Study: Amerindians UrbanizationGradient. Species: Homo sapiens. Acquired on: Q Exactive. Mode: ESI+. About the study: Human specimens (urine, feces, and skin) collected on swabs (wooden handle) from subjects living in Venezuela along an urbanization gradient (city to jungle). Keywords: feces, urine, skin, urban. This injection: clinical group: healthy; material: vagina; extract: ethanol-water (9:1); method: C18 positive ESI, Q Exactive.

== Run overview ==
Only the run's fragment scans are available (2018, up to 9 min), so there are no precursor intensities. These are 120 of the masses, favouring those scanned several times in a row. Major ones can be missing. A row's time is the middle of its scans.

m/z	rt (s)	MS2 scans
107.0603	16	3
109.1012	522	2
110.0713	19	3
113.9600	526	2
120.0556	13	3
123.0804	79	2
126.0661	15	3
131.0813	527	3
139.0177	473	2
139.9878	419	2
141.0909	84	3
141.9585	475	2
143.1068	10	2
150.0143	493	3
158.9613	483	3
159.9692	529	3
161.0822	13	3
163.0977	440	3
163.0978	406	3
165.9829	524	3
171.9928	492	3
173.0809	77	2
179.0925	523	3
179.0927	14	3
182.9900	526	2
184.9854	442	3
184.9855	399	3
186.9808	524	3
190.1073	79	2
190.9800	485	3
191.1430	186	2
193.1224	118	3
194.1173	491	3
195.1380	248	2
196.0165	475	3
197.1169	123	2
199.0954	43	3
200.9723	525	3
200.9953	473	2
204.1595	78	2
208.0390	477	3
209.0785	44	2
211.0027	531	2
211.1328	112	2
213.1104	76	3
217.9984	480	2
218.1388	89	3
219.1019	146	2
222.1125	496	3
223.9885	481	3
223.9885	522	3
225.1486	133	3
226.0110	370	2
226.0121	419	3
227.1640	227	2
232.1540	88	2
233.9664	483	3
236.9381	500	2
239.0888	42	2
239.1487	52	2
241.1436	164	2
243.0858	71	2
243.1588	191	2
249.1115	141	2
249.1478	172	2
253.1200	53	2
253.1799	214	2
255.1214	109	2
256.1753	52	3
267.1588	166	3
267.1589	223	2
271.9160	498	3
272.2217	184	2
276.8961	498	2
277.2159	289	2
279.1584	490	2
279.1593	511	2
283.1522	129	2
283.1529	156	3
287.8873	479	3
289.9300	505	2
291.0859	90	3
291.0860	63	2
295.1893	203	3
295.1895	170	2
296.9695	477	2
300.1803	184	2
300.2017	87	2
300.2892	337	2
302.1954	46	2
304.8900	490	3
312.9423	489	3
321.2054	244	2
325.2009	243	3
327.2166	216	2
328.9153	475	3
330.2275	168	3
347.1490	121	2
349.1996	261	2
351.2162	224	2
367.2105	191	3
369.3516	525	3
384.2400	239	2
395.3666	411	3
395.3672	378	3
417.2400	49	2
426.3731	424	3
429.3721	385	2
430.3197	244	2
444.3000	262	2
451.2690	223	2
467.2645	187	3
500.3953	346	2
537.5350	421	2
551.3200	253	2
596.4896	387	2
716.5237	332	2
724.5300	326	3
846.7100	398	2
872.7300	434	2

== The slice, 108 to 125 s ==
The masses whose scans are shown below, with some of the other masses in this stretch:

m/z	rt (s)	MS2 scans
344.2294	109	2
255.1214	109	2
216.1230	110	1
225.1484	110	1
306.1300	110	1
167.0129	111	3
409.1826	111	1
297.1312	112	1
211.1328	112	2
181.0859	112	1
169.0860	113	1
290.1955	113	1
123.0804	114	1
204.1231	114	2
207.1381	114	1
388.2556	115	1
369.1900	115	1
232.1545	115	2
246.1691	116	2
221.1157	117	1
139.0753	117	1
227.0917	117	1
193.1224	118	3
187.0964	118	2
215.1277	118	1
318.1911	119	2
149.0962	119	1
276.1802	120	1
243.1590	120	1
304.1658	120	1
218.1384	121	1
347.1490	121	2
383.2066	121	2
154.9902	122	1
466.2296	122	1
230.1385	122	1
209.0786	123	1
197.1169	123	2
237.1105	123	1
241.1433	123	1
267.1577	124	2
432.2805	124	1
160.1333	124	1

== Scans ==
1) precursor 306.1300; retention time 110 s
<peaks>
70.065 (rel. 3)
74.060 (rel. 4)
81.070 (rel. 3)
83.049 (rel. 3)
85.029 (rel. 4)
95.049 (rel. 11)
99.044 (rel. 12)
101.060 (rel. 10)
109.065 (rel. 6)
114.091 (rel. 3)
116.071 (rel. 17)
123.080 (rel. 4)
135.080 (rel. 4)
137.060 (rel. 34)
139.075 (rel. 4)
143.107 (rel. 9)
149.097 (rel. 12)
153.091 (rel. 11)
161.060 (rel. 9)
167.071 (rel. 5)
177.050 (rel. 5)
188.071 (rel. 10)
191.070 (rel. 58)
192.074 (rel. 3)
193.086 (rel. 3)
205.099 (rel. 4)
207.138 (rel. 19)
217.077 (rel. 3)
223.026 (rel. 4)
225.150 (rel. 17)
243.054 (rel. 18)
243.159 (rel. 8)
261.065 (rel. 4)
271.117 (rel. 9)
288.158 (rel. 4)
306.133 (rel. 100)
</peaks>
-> Fragments with one fitting formula: 149.097 C10H13O+, 116.071 C5H10NO2+, 109.065 C7H9O+, 85.029 C4H5O2+, 81.070 C6H9+, 74.060 C3H8NO+, 70.065 C4H8N+.

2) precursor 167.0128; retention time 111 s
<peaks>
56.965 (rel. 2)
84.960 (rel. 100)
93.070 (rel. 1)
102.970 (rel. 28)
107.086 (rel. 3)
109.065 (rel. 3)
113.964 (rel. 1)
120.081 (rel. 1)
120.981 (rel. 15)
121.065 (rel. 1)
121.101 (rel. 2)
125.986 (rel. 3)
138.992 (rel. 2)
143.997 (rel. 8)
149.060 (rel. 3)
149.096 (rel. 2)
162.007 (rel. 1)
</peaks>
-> Reads as inorganic or metal-containing ion. Estimated probability 0.80.

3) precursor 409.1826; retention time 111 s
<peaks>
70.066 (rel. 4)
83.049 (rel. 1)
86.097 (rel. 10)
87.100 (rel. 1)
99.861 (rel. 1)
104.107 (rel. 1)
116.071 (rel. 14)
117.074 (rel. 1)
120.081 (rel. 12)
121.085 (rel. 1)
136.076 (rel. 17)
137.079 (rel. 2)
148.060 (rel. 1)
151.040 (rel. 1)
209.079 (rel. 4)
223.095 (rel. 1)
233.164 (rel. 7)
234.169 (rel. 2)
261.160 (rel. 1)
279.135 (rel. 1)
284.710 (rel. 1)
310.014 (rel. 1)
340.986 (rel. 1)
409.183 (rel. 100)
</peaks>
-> Fragments with one fitting formula: 120.081 C8H10N+, 116.071 C5H10NO2+, 86.097 C5H12N+, 70.066 C4H8N+.

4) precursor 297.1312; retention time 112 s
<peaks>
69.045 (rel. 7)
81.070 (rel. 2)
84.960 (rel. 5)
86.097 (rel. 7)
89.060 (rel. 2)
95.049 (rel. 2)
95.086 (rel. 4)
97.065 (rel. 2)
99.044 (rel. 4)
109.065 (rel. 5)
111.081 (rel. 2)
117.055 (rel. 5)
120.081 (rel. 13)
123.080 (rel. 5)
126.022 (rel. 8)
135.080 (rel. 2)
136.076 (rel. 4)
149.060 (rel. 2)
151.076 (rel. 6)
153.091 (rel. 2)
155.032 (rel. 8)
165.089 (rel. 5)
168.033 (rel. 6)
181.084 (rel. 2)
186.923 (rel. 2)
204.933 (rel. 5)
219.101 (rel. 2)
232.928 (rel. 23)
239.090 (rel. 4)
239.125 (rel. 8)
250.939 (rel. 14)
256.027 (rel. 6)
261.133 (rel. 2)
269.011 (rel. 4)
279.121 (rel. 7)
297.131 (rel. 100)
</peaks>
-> Mass differences fit H2O to 279.121, C5H8O4 to 165.089. Fragments with one fitting formula: 120.081 C8H10N+, 117.055 C5H9O3+, 111.081 C7H11O+, 97.065 C6H9O+, 95.086 C7H11+, 89.060 C4H9O2+, 86.097 C5H12N+, 81.070 C6H9+, 69.045 C3H5N2+.

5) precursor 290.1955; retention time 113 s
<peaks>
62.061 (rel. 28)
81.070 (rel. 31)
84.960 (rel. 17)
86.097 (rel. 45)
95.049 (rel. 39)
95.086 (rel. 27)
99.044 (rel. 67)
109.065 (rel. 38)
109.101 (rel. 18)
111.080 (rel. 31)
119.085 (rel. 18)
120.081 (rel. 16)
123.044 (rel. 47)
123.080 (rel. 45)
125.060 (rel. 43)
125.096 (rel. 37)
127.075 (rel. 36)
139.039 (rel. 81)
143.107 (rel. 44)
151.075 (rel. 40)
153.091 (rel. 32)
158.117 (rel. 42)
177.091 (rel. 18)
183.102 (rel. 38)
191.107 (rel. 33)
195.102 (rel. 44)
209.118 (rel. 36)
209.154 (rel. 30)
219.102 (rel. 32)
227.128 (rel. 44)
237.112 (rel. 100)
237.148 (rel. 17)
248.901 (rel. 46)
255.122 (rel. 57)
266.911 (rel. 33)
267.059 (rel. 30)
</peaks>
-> Tentative composition C14H28NO5+. This scan alone may not settle the call. Estimated probability 0.74.
Annotated peaks: 237.148 C14H21O3+ | 227.128 C12H19O4+ | 209.154 C13H21O2+ | 209.118 C12H17O3+ | 195.102 C11H15O3+ | 191.107 C12H15O2+ | 177.091 C11H13O2+ | 158.117 C8H16NO2+ | 153.091 C9H13O2+ | 151.075 C9H11O2+ | 143.107 C8H15O2+ | 139.039 C7H7O3+ | 127.075 C7H11O2+ | 125.060 C7H9O2+ | 123.044 C7H7O2+ | 120.081 C8H10N+ | 119.085 C9H11+ | 111.080 C7H11O+ | 109.101 C8H13+ | 109.065 C7H9O+ | 99.044 C5H7O2+ | 95.086 C7H11+ | 95.049 C6H7O+ | 86.097 C5H12N+ | 81.070 C6H9+ | 62.061 C2H8NO+

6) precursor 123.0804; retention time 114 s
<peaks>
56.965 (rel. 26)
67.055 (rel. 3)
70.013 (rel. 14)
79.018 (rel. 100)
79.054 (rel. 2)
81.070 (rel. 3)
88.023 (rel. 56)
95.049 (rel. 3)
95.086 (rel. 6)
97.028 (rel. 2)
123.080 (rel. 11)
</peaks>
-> Likely formula C8H10O ([M+H]+, ion C8H11O+). This scan alone may not settle the call. Estimated probability 0.86.
Annotated peaks: 95.086 C7H11+ | 79.018 C5H3O+

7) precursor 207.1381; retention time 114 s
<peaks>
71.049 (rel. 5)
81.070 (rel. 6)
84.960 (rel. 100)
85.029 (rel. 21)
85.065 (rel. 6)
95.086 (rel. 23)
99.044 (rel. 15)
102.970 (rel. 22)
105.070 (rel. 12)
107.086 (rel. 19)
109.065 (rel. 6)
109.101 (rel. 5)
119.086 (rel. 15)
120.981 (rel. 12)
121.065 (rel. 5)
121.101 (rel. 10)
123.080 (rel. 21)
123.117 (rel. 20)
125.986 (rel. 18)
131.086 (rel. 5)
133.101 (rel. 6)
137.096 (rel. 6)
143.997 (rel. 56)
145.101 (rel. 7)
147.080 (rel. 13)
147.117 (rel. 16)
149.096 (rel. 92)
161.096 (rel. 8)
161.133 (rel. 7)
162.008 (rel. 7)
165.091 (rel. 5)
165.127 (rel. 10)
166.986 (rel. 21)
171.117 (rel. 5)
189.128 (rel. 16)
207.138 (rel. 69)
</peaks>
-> The ion is C13H19O2+. Estimated probability 1.00.
Annotated peaks: 207.138 C13H19O2+ precursor | 189.128 C13H17O+ | 171.117 C13H15+ | 165.127 C11H17O+ | 165.091 C10H13O2+ | 161.133 C12H17+ | 161.096 C11H13O+ | 149.096 C10H13O+ | 147.117 C11H15+ | 147.080 C10H11O+ | 145.101 C11H13+ | 137.096 C9H13O+ | 131.086 C10H11+ | 123.117 C9H15+ | 121.065 C8H9O+ | 119.086 C9H11+ | 109.101 C8H13+ | 109.065 C7H9O+ | 107.086 C8H11+ | 105.070 C8H9+ | 99.044 C5H7O2+ | 95.086 C7H11+ | 85.065 C5H9O+ | 85.029 C4H5O2+ | 81.070 C6H9+ | 71.049 C4H7O+

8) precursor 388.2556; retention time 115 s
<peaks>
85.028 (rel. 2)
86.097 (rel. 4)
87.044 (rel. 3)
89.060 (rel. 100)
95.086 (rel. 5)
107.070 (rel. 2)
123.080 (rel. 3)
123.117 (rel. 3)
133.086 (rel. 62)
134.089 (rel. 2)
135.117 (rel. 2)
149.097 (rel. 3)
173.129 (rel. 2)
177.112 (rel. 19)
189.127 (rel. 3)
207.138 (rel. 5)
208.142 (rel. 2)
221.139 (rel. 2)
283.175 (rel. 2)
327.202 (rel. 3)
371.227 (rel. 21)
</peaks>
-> Likely Octaethylene glycol, OCCOCCOCCOCCOCCOCCOCCOCCO (C16H34O9, [M+NH4]+). Estimated probability 0.74. Likely class: Organooxygen compounds.
Annotated peaks: 371.227 C16H35O9+ | 207.138 C13H19O2+ | 177.112 C8H17O4+ | 95.086 C7H11+ | 89.060 C4H9O2+
Ranked candidates for C16H34O9 [M+NH4]+: 0.74 Octaethylene glycol, OCCOCCOCCOCCOCCOCCOCCOCCO | 0.26 other

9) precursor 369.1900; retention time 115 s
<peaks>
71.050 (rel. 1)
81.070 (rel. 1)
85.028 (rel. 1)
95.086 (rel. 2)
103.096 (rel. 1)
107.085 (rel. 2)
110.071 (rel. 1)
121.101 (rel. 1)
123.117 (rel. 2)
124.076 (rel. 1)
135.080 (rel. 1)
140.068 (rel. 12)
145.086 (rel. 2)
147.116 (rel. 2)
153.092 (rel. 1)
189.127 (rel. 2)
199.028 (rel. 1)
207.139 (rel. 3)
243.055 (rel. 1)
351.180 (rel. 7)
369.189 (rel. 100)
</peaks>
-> The ion is C19H29O7+. This scan alone may not settle the call. Estimated probability 0.94.
Annotated peaks: 369.189 C19H29O7+ precursor | 351.180 C19H27O6+ | 207.139 C13H19O2+ | 189.127 C13H17O+ | 153.092 C9H13O2+ | 147.116 C11H15+ | 145.086 C7H13O3+ | 135.080 C9H11O+ | 123.117 C9H15+ | 107.085 C8H11+ | 95.086 C7H11+ | 85.028 C4H5O2+ | 81.070 C6H9+ | 71.050 C4H7O+

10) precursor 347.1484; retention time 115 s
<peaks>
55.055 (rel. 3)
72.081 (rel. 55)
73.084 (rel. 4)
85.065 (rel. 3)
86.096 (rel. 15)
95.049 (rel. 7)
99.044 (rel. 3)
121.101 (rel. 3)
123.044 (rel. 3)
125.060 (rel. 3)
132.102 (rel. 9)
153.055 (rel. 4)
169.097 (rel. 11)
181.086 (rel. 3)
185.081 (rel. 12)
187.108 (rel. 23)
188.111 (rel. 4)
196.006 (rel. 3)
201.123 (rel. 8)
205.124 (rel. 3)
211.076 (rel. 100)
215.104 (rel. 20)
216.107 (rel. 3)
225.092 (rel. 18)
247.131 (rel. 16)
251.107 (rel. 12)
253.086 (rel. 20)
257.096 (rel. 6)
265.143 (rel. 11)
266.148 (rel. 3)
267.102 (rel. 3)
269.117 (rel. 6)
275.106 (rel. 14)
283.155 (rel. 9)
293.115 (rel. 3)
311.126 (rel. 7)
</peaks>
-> Fragments with one fitting formula: 132.102 C6H14NO2+, 86.096 C5H12N+, 72.081 C4H10N+.

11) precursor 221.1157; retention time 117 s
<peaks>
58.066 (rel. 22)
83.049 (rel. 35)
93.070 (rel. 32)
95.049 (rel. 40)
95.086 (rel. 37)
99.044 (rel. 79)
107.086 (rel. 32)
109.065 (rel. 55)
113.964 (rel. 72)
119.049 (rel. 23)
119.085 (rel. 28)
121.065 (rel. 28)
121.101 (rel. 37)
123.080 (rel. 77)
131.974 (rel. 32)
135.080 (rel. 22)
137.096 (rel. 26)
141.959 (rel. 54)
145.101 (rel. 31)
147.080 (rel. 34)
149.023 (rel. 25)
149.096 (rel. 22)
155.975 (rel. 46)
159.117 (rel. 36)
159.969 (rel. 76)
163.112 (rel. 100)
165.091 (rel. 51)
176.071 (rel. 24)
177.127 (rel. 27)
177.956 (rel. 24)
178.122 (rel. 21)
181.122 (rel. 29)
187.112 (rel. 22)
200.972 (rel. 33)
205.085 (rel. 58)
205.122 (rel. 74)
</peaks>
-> The ion is C13H17O3+. This scan alone may not settle the call. Estimated probability 0.92.
Annotated peaks: 205.085 C12H13O3+ | 177.127 C12H17O+ | 165.091 C10H13O2+ | 163.112 C11H15O+ | 159.117 C12H15+ | 149.096 C10H13O+ | 149.023 C8H5O3+ | 147.080 C10H11O+ | 145.101 C11H13+ | 137.096 C9H13O+ | 135.080 C9H11O+ | 121.065 C8H9O+ | 119.085 C9H11+ | 119.049 C8H7O+ | 109.065 C7H9O+ | 107.086 C8H11+ | 99.044 C5H7O2+ | 95.086 C7H11+ | 95.049 C6H7O+ | 93.070 C7H9+ | 83.049 C5H7O+

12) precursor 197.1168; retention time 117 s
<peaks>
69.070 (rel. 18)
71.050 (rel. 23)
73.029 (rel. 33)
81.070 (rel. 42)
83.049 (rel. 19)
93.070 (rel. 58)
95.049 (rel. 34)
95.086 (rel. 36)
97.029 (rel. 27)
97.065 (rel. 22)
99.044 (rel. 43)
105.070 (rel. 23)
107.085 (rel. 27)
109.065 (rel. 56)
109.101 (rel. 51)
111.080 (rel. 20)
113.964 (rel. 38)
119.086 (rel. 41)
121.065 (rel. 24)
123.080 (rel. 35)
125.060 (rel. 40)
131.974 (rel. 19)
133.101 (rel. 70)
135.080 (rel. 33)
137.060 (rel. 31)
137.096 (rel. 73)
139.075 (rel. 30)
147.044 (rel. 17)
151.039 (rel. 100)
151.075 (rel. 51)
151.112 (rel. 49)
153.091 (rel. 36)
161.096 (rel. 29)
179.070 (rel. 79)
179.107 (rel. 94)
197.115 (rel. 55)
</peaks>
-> Mass differences fit H2O to 179.107, CH2O2 to 151.112, C2H6O to 151.075, C2H4O2 to 137.096. Fragments with one fitting formula: 119.086 C9H11+, 109.101 C8H13+, 107.085 C8H11+, 105.070 C8H9+, 95.086 C7H11+, 93.070 C7H9+, 81.070 C6H9+, 73.029 C3H5O2+, 71.050 C4H7O+, 69.070 C5H9+.

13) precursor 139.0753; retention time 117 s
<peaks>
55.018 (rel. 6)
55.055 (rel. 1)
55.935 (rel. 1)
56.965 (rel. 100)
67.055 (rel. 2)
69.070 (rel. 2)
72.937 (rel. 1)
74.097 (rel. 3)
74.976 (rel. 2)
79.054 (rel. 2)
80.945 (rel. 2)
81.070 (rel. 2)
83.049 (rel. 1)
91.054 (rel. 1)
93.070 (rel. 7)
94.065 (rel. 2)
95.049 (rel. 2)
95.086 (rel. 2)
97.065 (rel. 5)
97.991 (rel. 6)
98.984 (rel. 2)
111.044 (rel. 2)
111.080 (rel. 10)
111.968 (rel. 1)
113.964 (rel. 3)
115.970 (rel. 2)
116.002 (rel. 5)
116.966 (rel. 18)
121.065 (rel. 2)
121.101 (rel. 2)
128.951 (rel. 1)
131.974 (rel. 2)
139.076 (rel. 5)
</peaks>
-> The ion is C8H11O2+. Another ion of the same compound would help confirm this. Some main peaks are unassigned, so the spectrum may be mixed.

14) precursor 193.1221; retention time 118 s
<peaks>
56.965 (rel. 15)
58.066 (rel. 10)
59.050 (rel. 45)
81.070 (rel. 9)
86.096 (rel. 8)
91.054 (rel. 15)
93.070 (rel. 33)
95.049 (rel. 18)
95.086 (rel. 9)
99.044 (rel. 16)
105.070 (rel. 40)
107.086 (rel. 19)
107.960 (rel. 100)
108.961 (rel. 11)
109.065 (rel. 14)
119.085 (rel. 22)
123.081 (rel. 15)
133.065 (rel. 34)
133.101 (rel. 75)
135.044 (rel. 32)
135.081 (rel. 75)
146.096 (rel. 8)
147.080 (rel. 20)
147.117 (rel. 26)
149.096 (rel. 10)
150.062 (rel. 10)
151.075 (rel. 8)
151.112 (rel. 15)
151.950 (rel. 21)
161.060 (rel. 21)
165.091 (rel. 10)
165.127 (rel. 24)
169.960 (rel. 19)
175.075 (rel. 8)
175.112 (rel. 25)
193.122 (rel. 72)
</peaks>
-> The ion is C12H17O2+. Estimated probability 1.00.
Annotated peaks: 193.122 C12H17O2+ precursor | 175.112 C12H15O+ | 165.127 C11H17O+ | 165.091 C10H13O2+ | 151.112 C10H15O+ | 151.075 C9H11O2+ | 149.096 C10H13O+ | 147.117 C11H15+ | 147.080 C10H11O+ | 135.081 C9H11O+ | 135.044 C8H7O2+ | 133.065 C9H9O+ | 119.085 C9H11+ | 109.065 C7H9O+ | 107.086 C8H11+ | 105.070 C8H9+ | 99.044 C5H7O2+ | 95.086 C7H11+ | 95.049 C6H7O+ | 93.070 C7H9+ | 91.054 C7H7+ | 81.070 C6H9+ | 59.050 C3H7O+
Ranked candidates for C12H18O3 [M+H-H2O]+: 0.11 Jasmonic acid, CCC=CCC1C(=O)CCC1CC(=O)O | 0.89 other

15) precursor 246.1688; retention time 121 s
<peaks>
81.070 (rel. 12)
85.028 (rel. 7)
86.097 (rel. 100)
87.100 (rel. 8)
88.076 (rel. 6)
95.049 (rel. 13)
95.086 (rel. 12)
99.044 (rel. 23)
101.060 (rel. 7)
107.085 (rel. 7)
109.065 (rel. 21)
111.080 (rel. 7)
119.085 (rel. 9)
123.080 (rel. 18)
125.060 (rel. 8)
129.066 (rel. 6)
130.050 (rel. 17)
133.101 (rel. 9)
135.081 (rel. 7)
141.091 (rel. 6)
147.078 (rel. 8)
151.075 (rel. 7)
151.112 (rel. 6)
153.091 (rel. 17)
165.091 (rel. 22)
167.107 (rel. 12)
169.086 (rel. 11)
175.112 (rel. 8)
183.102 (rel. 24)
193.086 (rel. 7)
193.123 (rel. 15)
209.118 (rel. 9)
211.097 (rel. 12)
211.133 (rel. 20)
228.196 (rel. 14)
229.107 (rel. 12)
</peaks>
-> The ion is C12H24NO4+. This scan alone may not settle the call. Estimated probability 0.93.
Annotated peaks: 211.133 C12H19O3+ | 193.123 C12H17O2+ | 183.102 C10H15O3+ | 175.112 C12H15O+ | 169.086 C9H13O3+ | 167.107 C10H15O2+ | 165.091 C10H13O2+ | 153.091 C9H13O2+ | 151.112 C10H15O+ | 151.075 C9H11O2+ | 141.091 C8H13O2+ | 135.081 C9H11O+ | 125.060 C7H9O2+ | 119.085 C9H11+ | 111.080 C7H11O+ | 109.065 C7H9O+ | 107.085 C8H11+ | 101.060 C5H9O2+ | 99.044 C5H7O2+ | 95.086 C7H11+ | 95.049 C6H7O+ | 85.028 C4H5O2+ | 81.070 C6H9+

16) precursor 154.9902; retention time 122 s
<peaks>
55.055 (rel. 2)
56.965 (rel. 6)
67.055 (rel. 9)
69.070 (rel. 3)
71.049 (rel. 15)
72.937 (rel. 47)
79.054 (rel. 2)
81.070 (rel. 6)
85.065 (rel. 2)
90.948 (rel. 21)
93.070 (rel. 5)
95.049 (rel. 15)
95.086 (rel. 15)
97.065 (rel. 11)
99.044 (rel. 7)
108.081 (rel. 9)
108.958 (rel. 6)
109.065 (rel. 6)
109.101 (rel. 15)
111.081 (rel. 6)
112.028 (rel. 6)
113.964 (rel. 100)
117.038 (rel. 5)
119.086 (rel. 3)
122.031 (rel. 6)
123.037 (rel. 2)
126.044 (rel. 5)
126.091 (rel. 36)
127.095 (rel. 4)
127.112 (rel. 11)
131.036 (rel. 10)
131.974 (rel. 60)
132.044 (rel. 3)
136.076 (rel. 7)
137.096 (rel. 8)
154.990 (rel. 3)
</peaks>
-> Probably not a sample metabolite as such: iron adduct ion, FeC4H7N2O+. Estimated probability 0.96.

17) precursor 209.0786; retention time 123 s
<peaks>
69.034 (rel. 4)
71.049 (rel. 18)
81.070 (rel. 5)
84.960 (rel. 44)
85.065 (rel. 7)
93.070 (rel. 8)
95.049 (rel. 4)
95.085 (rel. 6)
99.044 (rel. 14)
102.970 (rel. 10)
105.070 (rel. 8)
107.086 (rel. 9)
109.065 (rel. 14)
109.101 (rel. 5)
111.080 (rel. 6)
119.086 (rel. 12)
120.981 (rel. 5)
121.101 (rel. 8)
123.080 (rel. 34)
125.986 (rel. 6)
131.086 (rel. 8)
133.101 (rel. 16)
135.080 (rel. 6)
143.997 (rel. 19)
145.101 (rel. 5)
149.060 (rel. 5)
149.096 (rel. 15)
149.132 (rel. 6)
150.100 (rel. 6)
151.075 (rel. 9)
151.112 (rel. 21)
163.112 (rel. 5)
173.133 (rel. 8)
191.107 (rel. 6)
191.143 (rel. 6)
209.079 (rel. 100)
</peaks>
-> Tentative composition C9H14NaO4+.

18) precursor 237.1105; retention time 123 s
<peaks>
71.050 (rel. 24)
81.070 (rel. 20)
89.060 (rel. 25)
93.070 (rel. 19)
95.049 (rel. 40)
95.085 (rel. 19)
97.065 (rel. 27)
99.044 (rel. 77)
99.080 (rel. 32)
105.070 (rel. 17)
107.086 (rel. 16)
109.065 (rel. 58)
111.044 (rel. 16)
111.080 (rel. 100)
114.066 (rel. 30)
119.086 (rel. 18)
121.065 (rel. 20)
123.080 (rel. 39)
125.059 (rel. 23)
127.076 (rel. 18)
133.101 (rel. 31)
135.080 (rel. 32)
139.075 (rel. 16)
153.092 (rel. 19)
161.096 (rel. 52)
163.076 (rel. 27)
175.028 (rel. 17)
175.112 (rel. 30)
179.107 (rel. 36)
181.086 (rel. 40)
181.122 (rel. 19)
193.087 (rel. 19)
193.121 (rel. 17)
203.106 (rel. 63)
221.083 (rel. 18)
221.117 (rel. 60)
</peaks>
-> Tentative composition C13H17O4+. This scan alone may not settle the call. Estimated probability 0.85.
Annotated peaks: 193.087 C11H13O3+ | 181.122 C11H17O2+ | 181.086 C10H13O3+ | 179.107 C11H15O2+ | 175.112 C12H15O+ | 163.076 C10H11O2+ | 161.096 C11H13O+ | 153.092 C9H13O2+ | 139.075 C8H11O2+ | 135.080 C9H11O+ | 127.076 C7H11O2+ | 125.059 C7H9O2+ | 121.065 C8H9O+ | 119.086 C9H11+ | 111.080 C7H11O+ | 111.044 C6H7O2+ | 109.065 C7H9O+ | 107.086 C8H11+ | 105.070 C8H9+ | 99.080 C6H11O+ | 99.044 C5H7O2+ | 97.065 C6H9O+ | 95.085 C7H11+ | 95.049 C6H7O+ | 93.070 C7H9+ | 89.060 C4H9O2+ | 81.070 C6H9+ | 71.050 C4H7O+

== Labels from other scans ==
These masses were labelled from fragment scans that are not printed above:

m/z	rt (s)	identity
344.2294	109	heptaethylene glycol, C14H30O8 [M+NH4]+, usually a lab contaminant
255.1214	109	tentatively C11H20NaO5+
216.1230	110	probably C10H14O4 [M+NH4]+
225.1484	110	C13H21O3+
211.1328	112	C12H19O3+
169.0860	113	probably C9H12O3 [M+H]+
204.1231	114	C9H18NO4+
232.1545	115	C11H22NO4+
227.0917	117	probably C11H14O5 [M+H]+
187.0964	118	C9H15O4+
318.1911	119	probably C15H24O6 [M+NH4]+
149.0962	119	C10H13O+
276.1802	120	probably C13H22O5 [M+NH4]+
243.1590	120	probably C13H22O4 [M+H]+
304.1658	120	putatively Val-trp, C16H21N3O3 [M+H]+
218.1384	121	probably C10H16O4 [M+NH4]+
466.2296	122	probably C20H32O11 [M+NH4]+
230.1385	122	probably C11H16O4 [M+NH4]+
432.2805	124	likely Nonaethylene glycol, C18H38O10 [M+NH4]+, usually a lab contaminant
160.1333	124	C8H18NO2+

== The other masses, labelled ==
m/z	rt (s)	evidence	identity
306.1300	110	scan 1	not assigned
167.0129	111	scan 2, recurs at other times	probably an inorganic or metal-containing ion (perhaps background, or a peak's tail)
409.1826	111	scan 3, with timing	probably [M+K]+ of the molecule that gives 388.2556 (likely Octaethylene glycol), usually a lab contaminant
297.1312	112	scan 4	not assigned
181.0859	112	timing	probably [M+H-H2O]+ of the molecule that gives 216.1230 (C10H14O4)
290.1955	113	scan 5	tentatively C14H28NO5+
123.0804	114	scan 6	probably C8H10O [M+H]+
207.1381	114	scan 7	C13H19O2+
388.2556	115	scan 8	likely Octaethylene glycol, C16H34O9 [M+NH4]+, usually a lab contaminant
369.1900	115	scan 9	probably C19H29O7+
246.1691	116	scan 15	probably C12H24NO4+
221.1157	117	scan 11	probably C13H17O3+
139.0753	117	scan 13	probably C8H11O2+ (the spectrum may be mixed)
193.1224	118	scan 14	C12H17O2+
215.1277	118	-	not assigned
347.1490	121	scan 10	not assigned
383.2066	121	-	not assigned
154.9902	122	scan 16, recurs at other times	probably an iron adduct ion (perhaps background, or a peak's tail)
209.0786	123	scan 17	tentatively C9H14NaO4+
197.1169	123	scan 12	not assigned
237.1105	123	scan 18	tentatively C13H17O4+
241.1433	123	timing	probably [M+H-H2O]+ of the molecule that gives 276.1802 (C13H22O5)
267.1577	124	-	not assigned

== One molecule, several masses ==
- At 110 s, 2 masses probably come from one molecule, C10H14O4: 216.1230 [M+NH4]+ and 181.0859 [M+H-H2O]+.
- At 115 s, 2 masses probably come from one molecule, likely Octaethylene glycol (C16H34O9), usually a lab contaminant: 388.2556 [M+NH4]+ and 409.1826 [M+K]+.
- At 120 s, 2 masses probably come from one molecule, C13H22O5: 276.1802 [M+NH4]+ and 241.1433 [M+H-H2O]+.